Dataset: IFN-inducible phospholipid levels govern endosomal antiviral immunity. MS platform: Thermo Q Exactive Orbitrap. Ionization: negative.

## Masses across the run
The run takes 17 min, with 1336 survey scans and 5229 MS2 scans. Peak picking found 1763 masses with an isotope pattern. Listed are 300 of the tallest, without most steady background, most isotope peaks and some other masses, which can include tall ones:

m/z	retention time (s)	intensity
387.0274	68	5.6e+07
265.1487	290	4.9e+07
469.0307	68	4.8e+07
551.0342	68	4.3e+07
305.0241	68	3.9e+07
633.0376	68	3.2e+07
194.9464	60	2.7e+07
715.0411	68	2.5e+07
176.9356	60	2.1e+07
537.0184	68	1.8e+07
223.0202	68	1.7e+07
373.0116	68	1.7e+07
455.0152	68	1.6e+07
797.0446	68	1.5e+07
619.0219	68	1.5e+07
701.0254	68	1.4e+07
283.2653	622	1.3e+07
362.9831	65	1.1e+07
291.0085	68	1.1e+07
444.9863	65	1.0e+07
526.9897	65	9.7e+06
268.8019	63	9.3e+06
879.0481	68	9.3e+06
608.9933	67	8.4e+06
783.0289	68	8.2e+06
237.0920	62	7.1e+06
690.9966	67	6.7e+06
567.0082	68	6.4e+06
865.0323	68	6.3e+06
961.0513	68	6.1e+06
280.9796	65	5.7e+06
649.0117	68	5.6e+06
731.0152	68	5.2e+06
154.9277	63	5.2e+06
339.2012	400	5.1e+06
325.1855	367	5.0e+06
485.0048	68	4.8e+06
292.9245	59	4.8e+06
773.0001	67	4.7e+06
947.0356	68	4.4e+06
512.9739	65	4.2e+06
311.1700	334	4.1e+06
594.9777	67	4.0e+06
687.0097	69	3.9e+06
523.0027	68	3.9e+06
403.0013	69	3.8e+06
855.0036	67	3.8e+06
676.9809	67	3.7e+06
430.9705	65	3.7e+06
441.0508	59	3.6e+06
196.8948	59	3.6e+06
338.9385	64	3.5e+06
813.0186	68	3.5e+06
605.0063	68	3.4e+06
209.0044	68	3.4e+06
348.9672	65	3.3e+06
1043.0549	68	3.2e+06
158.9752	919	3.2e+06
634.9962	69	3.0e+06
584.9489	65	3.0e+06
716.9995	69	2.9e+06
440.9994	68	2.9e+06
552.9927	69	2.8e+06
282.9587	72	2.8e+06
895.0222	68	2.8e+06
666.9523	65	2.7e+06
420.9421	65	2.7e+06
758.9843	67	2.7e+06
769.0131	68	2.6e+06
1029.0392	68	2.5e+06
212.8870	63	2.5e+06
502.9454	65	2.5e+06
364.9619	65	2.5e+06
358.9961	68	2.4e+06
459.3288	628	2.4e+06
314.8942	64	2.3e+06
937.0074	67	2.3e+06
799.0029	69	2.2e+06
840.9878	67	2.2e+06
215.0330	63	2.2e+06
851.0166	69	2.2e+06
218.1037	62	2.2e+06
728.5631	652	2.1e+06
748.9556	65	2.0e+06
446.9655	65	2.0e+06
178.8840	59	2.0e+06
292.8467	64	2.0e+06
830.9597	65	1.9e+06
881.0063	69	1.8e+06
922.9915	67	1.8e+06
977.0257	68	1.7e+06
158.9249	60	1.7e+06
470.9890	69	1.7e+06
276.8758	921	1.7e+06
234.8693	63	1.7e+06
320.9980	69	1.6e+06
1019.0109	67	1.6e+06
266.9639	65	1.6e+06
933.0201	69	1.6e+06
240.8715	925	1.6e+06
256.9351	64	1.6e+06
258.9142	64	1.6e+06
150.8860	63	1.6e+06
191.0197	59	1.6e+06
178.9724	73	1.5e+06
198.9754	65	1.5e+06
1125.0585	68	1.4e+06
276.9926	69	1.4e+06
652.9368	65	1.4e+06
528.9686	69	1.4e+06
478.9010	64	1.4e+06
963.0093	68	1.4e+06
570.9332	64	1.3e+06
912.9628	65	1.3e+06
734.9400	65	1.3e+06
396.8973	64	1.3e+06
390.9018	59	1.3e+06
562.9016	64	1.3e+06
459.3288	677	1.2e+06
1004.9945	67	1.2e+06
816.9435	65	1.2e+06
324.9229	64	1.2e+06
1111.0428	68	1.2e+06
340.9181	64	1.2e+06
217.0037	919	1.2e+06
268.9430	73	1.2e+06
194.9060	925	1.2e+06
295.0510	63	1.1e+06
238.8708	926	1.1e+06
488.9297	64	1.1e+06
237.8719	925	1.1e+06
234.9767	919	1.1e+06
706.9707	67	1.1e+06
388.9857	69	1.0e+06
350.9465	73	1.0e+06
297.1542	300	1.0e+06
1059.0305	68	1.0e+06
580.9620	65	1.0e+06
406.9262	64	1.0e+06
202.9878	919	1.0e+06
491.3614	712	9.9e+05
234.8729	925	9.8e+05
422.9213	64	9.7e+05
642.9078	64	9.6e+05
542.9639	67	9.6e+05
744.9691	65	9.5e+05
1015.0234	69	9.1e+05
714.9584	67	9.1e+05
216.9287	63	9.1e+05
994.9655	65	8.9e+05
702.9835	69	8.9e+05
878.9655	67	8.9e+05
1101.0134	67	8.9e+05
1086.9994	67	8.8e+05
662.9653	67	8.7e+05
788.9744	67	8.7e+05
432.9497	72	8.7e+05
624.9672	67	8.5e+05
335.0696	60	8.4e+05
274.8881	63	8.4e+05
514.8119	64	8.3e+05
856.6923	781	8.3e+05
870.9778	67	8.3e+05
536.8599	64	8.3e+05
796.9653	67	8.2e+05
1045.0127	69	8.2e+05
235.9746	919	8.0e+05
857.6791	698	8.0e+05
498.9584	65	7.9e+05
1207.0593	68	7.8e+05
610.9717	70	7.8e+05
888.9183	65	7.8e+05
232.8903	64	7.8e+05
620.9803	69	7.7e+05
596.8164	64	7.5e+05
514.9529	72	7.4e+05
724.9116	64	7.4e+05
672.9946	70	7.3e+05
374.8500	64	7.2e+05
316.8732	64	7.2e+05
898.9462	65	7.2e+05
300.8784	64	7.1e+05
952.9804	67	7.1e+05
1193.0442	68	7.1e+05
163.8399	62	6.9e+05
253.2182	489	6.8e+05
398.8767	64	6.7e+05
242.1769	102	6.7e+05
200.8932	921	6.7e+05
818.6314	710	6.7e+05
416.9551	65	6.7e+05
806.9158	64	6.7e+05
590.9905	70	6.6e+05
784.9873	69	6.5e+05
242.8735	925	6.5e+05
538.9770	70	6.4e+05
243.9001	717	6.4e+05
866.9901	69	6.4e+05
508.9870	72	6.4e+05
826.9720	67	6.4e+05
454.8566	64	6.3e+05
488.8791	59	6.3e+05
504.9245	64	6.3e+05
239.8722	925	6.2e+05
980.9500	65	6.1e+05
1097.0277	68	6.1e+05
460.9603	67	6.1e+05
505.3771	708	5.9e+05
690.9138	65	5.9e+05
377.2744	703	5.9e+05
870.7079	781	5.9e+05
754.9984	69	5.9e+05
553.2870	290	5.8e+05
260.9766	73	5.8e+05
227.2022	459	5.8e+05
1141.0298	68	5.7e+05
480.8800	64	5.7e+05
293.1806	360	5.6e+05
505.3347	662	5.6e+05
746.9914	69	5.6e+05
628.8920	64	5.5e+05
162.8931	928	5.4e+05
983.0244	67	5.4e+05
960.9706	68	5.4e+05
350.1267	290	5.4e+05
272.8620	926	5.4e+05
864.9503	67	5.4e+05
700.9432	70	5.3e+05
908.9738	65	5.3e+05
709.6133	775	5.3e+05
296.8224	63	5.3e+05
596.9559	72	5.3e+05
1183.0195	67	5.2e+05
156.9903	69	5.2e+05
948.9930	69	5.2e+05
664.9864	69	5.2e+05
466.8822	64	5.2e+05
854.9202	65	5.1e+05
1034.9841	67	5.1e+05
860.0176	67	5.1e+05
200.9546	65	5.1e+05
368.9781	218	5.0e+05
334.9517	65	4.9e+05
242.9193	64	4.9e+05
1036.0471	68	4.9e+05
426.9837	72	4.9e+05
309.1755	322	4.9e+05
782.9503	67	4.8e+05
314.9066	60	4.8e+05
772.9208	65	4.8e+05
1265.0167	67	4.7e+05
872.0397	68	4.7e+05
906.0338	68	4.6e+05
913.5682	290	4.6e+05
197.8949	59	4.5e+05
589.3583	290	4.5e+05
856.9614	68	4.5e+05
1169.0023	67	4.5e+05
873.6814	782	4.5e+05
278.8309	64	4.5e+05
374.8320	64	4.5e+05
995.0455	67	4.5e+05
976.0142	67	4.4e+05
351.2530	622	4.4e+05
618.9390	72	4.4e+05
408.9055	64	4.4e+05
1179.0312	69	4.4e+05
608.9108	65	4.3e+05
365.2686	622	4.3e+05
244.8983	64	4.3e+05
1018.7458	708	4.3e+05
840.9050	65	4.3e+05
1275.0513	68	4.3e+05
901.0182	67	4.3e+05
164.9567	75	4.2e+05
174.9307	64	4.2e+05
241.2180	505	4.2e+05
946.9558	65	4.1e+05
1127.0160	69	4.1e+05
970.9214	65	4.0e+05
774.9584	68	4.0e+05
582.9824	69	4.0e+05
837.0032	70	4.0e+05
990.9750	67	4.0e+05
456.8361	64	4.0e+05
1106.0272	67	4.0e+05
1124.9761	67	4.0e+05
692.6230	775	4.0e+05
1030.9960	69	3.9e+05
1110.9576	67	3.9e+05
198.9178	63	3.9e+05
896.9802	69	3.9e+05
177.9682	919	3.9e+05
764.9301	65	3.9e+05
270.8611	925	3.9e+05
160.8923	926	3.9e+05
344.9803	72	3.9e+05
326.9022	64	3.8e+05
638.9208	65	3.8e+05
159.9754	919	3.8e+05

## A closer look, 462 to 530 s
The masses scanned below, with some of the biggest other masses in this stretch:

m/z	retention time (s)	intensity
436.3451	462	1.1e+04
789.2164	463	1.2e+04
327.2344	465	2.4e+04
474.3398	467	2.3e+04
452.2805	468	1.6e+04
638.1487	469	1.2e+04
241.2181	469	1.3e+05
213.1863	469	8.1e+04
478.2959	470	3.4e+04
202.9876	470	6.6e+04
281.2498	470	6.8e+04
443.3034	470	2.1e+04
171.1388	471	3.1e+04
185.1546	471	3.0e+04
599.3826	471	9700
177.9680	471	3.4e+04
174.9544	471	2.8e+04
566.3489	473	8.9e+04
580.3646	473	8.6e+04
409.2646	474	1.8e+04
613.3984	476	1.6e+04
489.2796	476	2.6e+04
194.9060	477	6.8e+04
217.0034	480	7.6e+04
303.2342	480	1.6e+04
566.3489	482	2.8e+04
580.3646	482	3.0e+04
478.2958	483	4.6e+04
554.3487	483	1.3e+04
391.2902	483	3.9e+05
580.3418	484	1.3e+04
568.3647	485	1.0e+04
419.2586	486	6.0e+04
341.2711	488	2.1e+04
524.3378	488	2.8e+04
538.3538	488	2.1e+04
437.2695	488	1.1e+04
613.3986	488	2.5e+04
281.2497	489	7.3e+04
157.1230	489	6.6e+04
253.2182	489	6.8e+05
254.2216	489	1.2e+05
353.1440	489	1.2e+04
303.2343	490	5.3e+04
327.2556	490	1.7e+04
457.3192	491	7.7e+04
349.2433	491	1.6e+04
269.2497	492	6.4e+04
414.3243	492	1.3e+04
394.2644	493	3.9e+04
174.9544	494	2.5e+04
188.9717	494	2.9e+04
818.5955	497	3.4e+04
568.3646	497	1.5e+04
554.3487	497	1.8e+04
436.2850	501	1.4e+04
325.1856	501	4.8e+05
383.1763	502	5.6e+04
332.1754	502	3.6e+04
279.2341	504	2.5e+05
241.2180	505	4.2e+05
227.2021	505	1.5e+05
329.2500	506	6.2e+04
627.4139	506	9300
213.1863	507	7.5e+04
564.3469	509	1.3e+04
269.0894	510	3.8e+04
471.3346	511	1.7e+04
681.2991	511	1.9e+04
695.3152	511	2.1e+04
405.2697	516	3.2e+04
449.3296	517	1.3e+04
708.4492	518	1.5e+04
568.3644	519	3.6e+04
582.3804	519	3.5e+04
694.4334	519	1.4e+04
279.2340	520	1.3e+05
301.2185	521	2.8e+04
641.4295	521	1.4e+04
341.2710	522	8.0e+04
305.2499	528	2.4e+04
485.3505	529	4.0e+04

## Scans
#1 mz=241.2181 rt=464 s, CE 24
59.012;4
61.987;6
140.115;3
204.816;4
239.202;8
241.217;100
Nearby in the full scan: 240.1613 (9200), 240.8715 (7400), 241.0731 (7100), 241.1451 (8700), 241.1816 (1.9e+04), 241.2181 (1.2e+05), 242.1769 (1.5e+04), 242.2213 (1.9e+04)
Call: Tentative composition C15H29O2-.

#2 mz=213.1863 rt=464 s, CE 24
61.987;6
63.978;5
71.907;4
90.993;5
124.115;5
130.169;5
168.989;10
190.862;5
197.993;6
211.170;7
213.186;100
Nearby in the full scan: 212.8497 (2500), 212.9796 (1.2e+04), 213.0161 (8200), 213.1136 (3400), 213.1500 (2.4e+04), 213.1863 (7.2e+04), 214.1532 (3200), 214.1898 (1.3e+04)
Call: Tentative composition C13H25O2-. This scan alone may not settle the call.

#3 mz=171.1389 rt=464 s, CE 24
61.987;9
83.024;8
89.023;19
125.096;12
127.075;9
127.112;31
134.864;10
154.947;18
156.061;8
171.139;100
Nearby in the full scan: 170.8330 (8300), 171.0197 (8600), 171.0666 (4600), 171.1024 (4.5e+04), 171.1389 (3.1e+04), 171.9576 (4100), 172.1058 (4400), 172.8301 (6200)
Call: Tentative composition C10H19O2-. This scan alone may not settle the call. The spectrum may be mixed.

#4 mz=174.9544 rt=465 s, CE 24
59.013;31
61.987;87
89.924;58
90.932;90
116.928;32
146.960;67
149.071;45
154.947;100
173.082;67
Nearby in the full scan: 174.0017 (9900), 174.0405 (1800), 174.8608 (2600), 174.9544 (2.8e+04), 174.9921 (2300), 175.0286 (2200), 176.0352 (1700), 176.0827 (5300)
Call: Likely inorganic or metal-containing ion. Estimated probability 0.80.

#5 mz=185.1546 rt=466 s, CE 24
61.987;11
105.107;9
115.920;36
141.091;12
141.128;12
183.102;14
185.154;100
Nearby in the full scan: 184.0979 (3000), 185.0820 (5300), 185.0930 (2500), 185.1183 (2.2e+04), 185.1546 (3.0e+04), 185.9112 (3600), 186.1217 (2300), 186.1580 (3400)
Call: Ion formula C11H21O2-; adduct and structure open. The spectrum may be mixed.

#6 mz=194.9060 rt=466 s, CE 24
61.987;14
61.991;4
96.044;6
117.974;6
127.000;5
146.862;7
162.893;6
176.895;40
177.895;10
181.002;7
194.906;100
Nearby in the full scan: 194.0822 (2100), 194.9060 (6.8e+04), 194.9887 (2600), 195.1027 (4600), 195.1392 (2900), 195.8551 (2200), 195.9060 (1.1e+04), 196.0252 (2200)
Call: Likely inorganic or metal-containing ion. Estimated probability 0.80.

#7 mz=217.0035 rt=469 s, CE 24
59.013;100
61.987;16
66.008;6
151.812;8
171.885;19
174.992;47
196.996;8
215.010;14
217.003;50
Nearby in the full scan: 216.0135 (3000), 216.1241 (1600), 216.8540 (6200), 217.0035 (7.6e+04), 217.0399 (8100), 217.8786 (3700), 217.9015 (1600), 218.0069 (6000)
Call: Neutral losses: C2H2O to 174.992. No confident formula. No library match.

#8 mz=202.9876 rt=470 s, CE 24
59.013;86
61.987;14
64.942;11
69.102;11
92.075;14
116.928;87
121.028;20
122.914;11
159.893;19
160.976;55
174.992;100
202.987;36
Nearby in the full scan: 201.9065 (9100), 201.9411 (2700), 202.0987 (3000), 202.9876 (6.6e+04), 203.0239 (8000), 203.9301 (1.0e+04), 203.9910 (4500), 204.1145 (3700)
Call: Neutral losses: CO to 174.992, C2H2O to 160.976. No confident formula. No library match.

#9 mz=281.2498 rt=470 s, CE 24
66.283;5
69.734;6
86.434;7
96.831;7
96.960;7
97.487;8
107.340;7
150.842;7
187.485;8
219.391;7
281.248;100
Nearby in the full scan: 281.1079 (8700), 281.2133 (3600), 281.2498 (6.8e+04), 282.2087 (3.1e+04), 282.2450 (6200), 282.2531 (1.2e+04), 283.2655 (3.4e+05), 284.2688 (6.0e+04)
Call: Tentative composition C18H33O2-. This scan alone may not settle the call.

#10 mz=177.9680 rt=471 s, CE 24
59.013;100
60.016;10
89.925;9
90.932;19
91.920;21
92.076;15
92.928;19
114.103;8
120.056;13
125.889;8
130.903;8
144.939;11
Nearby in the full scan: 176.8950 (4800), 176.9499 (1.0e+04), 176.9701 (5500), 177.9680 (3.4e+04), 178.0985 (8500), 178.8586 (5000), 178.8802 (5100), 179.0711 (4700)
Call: Likely inorganic or metal-containing ion. Estimated probability 0.80.

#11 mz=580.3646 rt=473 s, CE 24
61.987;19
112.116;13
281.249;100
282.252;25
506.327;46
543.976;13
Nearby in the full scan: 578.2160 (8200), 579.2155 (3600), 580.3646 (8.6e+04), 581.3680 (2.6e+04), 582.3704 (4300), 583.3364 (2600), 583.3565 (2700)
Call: Ion formula C28H55NO9P-; adduct and structure open. Estimated probability 0.93. Likely class: Glycerophospholipids.
Peaks:
- m/z 506.327 C25H49NO7P-
- m/z 281.249 C18H33O2-

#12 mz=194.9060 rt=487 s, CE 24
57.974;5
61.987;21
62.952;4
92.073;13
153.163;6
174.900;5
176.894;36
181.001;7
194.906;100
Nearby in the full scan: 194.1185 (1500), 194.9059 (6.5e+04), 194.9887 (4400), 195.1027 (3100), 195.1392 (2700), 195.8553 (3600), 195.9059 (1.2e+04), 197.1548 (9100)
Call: Likely inorganic or metal-containing ion. Estimated probability 0.80.

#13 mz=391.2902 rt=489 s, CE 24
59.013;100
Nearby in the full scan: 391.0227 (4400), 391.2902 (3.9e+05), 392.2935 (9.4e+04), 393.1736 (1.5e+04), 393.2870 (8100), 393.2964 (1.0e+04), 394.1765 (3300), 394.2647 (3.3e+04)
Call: Tentative formulas, best first: C21H43O4S-, score 0.27. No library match.

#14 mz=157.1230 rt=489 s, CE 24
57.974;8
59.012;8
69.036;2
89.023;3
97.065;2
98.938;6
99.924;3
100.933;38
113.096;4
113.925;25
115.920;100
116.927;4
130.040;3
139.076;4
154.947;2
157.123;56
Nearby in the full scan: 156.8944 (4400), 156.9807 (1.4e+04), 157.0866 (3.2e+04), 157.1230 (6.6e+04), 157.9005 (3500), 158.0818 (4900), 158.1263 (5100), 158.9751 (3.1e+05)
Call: Tentative composition C9H17O2-. Some main peaks are unassigned, so the spectrum may be mixed. The spectrum may be mixed.

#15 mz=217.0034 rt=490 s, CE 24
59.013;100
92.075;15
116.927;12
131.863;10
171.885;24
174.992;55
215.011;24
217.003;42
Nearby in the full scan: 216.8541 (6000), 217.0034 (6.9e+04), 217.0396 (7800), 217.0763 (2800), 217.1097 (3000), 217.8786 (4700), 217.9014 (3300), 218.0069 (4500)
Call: Neutral losses: C2H2O to 174.992. Tentative formulas, best first: C4H11O6P2-, score 0.22. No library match.

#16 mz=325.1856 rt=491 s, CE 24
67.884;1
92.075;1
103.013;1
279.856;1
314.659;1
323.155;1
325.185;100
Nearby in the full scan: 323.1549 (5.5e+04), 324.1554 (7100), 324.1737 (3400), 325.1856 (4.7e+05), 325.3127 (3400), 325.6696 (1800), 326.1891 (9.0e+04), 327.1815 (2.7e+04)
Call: Tentative composition C18H29O3S-. This scan alone may not settle the call.

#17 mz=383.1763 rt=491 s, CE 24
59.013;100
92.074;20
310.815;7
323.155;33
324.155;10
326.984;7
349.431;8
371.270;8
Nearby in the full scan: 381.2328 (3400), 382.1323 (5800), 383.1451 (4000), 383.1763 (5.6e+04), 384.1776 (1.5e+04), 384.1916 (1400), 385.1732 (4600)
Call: Neutral losses: C2H4O2 to 323.155. Tentative formulas, best first: C25H23N2O2-, score 0.19. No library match.

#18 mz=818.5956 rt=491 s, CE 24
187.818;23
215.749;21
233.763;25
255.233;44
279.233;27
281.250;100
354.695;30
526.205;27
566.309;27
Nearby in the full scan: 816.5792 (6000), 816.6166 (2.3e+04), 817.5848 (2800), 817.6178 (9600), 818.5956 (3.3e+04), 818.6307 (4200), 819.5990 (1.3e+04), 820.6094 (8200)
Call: Tentative composition C44H85NO10P-. Estimated probability 0.51.
Peaks:
- m/z 566.309 C26H49NO10P-
- m/z 281.250 C18H33O2-
- m/z 279.233 C18H31O2-
- m/z 255.233 C16H31O2-

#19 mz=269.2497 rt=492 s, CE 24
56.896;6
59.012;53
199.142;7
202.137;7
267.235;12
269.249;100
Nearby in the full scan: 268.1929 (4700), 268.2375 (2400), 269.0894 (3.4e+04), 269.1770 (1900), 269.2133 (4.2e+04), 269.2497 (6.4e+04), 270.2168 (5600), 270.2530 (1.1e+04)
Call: Tentative composition C17H33O2-. Estimated probability 0.75. The spectrum may be mixed.
Peaks:
- m/z 269.249 precursor
- m/z 59.012 C2H3O2-

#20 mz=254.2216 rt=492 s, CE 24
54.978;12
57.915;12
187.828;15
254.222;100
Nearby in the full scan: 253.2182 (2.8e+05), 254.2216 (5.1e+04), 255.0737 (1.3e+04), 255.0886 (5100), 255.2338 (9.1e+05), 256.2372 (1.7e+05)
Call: Tentative composition C16H29O2-. The selected precursor is its M+1 isotope peak.

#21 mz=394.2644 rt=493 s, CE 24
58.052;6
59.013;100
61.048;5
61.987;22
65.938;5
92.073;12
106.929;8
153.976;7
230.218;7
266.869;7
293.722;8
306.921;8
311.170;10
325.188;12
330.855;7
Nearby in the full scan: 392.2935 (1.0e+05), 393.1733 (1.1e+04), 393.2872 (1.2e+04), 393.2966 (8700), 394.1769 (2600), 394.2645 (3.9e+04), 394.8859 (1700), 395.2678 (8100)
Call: No confident formula. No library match.

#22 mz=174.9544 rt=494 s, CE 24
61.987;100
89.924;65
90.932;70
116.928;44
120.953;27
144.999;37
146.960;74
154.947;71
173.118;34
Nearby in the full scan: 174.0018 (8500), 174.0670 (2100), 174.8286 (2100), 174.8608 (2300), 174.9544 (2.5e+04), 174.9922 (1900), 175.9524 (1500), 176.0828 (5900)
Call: Likely inorganic or metal-containing ion. Estimated probability 0.80.

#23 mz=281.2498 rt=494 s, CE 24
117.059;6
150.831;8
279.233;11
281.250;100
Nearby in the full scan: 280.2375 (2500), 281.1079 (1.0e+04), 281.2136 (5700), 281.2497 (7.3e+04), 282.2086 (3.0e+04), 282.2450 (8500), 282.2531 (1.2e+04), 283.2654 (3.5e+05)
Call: Tentative composition C18H33O2-. This scan alone may not settle the call.

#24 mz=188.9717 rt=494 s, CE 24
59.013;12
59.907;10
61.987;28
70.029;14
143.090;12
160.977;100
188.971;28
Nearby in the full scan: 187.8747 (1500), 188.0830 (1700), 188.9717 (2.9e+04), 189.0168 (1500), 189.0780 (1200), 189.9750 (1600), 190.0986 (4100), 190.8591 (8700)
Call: Neutral losses: CO to 160.977. No confident formula. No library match.

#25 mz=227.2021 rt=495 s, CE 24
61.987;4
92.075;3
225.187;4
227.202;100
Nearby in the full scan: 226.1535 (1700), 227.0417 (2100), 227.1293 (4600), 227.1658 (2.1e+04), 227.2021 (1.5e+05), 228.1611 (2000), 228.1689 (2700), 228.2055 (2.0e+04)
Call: Ion formula C14H27O2-; adduct and structure open. This scan alone may not settle the call.

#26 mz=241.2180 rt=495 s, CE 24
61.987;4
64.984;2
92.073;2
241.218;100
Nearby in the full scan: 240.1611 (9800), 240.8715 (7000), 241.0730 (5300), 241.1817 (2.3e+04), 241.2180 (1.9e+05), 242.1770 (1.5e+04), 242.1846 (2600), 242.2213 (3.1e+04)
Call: Tentative composition C15H29O2-. This scan alone may not settle the call.

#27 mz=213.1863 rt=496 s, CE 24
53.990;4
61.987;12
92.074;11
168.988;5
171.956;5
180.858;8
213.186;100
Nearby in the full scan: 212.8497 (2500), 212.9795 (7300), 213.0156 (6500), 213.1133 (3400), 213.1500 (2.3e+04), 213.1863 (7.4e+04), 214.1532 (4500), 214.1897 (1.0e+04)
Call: Tentative composition C13H25O2-. This scan alone may not settle the call.

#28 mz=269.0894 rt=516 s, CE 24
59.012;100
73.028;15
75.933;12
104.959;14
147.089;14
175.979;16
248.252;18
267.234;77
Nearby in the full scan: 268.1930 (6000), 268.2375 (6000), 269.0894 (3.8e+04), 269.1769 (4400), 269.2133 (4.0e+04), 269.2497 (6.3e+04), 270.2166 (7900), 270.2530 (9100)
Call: No confident formula. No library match. The spectrum may be mixed.

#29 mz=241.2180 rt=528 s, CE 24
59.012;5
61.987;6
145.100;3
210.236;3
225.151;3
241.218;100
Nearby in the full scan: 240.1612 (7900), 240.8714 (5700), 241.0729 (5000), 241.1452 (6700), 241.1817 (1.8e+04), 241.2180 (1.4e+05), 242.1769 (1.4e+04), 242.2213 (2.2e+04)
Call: Tentative composition C15H29O2-. This scan alone may not settle the call.

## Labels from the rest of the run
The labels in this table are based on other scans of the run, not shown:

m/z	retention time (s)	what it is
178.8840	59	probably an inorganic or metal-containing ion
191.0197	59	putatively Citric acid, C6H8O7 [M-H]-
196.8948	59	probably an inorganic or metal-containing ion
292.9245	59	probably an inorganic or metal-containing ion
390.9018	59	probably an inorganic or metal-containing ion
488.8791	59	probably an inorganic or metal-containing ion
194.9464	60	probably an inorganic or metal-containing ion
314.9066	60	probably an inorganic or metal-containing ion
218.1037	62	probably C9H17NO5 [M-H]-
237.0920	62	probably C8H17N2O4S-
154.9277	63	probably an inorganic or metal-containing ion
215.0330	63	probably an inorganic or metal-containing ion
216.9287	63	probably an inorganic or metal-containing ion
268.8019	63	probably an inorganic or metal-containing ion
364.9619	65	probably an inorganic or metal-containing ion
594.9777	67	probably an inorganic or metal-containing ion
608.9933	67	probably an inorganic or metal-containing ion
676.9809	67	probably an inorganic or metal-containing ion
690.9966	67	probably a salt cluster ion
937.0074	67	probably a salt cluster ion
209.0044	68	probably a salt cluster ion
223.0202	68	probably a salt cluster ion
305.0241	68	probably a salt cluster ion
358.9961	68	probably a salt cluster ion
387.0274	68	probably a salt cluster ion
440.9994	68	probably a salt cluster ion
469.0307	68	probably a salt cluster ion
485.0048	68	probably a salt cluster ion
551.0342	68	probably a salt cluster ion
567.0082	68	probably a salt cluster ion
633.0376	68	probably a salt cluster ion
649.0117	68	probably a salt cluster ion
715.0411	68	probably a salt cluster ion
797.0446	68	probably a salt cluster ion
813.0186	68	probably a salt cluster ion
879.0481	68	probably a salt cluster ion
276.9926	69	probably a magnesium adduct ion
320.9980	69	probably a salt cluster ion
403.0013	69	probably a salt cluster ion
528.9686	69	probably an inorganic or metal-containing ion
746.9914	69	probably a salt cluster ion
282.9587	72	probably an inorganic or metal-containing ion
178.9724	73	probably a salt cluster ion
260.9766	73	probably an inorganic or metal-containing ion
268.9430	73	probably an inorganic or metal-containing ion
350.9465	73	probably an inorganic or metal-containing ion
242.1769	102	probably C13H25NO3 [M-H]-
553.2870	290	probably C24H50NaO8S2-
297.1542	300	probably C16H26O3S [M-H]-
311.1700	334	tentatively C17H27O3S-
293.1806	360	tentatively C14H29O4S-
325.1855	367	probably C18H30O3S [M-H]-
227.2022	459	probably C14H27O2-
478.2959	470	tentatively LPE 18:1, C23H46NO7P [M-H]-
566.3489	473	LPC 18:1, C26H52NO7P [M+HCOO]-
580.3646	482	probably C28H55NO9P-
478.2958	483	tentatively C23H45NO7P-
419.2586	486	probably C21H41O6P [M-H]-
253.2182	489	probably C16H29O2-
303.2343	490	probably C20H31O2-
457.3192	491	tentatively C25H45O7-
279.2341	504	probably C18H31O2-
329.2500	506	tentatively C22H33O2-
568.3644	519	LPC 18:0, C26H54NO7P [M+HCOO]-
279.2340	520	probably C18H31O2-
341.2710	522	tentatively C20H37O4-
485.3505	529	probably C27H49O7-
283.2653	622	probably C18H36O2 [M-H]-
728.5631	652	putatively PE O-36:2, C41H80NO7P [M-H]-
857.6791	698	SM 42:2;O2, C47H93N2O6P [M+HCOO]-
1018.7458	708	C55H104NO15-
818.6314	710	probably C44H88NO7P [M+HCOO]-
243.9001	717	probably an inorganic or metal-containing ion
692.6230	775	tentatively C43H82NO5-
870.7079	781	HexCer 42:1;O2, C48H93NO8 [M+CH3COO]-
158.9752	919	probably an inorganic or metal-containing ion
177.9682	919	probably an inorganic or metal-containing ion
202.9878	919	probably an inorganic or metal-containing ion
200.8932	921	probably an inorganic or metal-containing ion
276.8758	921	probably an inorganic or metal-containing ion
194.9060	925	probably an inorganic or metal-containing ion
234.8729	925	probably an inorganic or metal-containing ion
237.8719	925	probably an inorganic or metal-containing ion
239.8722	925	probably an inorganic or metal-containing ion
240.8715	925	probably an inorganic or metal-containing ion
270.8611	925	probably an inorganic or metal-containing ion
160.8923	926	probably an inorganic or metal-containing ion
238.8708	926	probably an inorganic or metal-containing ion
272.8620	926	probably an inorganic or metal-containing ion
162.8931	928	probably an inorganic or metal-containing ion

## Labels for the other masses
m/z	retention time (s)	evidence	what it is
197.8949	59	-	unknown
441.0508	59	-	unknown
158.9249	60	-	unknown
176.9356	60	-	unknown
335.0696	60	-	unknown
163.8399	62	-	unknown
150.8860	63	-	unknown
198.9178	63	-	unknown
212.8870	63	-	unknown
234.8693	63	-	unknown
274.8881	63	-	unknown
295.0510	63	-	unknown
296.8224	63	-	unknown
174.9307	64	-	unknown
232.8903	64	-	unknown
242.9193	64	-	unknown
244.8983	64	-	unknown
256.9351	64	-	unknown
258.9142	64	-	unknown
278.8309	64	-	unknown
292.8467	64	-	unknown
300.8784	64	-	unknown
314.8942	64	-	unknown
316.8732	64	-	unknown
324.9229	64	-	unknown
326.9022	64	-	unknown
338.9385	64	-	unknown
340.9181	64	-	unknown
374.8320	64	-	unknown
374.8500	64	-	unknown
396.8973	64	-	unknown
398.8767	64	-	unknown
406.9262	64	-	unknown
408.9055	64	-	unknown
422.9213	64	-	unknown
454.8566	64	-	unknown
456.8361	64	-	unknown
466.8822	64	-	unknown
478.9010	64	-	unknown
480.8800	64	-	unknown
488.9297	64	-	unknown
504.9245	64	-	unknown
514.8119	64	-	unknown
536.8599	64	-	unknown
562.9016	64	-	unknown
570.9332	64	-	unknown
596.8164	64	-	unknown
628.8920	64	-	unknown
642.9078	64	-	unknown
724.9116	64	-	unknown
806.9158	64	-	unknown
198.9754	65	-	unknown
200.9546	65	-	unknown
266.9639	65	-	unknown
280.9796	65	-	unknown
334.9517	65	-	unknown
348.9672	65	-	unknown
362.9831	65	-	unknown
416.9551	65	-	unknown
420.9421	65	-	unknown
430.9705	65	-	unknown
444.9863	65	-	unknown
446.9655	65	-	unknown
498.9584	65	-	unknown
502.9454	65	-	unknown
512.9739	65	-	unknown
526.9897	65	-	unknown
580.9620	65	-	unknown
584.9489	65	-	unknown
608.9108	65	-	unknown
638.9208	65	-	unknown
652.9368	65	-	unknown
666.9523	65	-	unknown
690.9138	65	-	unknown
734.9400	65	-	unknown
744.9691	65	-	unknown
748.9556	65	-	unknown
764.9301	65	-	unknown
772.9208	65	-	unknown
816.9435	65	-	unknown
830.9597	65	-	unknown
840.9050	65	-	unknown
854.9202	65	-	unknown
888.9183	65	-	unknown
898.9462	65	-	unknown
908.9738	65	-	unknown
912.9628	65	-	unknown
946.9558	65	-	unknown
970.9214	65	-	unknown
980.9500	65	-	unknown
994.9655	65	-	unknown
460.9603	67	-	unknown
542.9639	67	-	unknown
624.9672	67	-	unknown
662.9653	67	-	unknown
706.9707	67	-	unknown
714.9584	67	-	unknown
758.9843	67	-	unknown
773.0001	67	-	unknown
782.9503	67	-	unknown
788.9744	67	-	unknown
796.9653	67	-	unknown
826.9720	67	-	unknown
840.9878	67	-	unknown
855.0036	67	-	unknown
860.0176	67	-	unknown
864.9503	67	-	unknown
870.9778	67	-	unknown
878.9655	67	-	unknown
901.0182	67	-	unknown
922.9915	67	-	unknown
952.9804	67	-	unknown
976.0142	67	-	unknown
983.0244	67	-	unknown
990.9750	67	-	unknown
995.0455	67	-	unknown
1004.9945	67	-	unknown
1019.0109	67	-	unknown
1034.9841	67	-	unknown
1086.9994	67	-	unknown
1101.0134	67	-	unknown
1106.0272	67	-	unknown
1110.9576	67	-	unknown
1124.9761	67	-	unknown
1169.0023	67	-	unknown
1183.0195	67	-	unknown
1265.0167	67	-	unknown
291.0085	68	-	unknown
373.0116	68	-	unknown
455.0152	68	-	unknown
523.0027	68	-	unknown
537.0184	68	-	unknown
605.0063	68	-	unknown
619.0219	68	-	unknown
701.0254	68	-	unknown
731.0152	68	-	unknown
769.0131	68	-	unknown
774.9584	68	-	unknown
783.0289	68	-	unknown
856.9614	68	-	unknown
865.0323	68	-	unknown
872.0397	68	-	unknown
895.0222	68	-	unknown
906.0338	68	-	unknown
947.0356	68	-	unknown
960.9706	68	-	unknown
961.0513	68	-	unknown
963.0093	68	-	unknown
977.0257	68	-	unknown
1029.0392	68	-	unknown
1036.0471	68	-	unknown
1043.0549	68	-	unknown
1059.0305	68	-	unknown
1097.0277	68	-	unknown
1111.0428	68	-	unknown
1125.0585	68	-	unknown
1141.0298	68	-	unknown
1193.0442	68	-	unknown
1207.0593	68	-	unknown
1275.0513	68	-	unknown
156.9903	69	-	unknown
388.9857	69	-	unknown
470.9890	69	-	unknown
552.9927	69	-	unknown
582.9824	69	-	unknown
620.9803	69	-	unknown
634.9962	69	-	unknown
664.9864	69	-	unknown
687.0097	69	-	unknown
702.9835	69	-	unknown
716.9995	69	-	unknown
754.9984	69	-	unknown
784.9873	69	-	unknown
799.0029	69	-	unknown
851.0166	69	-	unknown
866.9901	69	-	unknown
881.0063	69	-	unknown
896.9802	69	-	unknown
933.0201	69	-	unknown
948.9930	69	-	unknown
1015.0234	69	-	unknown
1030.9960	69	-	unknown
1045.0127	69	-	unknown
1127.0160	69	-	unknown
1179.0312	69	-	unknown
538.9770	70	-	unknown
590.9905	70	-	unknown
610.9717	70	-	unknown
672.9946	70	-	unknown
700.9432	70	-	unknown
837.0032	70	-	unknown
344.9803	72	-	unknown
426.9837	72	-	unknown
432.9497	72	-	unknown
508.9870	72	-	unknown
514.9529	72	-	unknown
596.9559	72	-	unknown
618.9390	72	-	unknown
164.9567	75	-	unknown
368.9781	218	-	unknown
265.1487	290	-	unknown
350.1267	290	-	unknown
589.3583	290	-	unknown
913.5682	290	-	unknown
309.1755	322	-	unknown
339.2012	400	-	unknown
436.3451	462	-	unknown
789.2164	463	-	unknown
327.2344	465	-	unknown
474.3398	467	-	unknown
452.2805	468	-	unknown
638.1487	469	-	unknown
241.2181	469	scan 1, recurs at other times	tentatively C15H29O2- (perhaps background, or a peak's tail)
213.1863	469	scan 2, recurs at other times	tentatively C13H25O2- (perhaps background, or a peak's tail)
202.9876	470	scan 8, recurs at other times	unknown (perhaps background, or a peak's tail)
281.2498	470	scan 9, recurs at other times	tentatively C18H33O2- (perhaps background, or a peak's tail)
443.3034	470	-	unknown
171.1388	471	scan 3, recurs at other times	tentatively C10H19O2- (the spectrum may be mixed) (perhaps background, or a peak's tail)
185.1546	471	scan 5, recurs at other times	probably C11H21O2- (the spectrum may be mixed) (perhaps background, or a peak's tail)
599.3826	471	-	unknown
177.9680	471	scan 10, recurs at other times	probably an inorganic or metal-containing ion (perhaps background, or a peak's tail)
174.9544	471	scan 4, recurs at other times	probably an inorganic or metal-containing ion (perhaps background, or a peak's tail)
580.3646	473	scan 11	C28H55NO9P-
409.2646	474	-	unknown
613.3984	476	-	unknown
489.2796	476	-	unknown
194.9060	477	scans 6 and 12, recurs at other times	probably an inorganic or metal-containing ion (perhaps background, or a peak's tail)
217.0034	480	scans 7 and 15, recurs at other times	unknown (perhaps background, or a peak's tail)
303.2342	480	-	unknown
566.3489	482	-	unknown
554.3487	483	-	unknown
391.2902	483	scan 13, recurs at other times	unknown (perhaps background, or a peak's tail)
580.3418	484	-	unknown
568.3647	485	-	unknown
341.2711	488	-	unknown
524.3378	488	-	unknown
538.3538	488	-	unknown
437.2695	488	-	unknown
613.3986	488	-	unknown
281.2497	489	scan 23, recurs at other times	tentatively C18H33O2- (perhaps background, or a peak's tail)
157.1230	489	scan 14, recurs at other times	tentatively C9H17O2- (the spectrum may be mixed) (perhaps background, or a peak's tail)
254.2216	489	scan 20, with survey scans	probably an isotope peak of 253.2182
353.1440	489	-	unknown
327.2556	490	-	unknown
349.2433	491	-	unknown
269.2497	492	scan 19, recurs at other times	tentatively C17H33O2- (the spectrum may be mixed) (perhaps background, or a peak's tail)
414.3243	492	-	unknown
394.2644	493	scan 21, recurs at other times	unknown (perhaps background, or a peak's tail)
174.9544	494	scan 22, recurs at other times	probably an inorganic or metal-containing ion (perhaps background, or a peak's tail)
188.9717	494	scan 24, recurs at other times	unknown (perhaps background, or a peak's tail)
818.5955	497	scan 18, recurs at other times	tentatively C44H85NO10P- (perhaps background, or a peak's tail)
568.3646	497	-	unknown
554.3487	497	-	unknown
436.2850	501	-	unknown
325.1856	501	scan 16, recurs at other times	tentatively C18H29O3S- (perhaps background, or a peak's tail)
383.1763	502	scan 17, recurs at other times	unknown (perhaps background, or a peak's tail)
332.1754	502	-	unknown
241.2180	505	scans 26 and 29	tentatively C15H29O2-
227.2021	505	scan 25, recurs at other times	probably C14H27O2- (perhaps background, or a peak's tail)
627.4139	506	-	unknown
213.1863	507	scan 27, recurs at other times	tentatively C13H25O2- (perhaps background, or a peak's tail)
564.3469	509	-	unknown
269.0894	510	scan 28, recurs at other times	unknown (perhaps background, or a peak's tail)
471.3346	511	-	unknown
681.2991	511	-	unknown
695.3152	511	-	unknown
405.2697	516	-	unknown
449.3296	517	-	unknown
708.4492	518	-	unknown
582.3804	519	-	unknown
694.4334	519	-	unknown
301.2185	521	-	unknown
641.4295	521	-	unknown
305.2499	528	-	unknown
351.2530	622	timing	probably [M-H+HCOONa]- of the molecule that gives 283.2653 (C18H36O2)
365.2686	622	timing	probably [M-H+CH3COONa]- of the molecule that gives 283.2653 (C18H36O2)
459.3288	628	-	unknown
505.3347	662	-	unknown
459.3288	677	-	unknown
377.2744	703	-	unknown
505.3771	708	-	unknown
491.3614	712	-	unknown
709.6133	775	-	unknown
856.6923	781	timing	probably [M+HCOO]- of the molecule that gives 870.7079 (HexCer 42:1;O2)
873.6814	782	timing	probably [M+NO3]- of the molecule that gives 870.7079 (HexCer 42:1;O2)
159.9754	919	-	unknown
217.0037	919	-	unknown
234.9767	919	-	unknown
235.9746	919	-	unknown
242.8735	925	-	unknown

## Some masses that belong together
- At 622 s, 3 masses probably come from one molecule, C18H36O2: 283.2653 [M-H]-, 351.2530 [M-H+HCOONa]- and 365.2686 [M-H+CH3COONa]-.
- At 781 s, 3 masses probably come from one molecule, HexCer 42:1;O2 (C48H93NO8): 870.7079 [M+CH3COO]-, 856.6923 [M+HCOO]- and 873.6814 [M+NO3]-.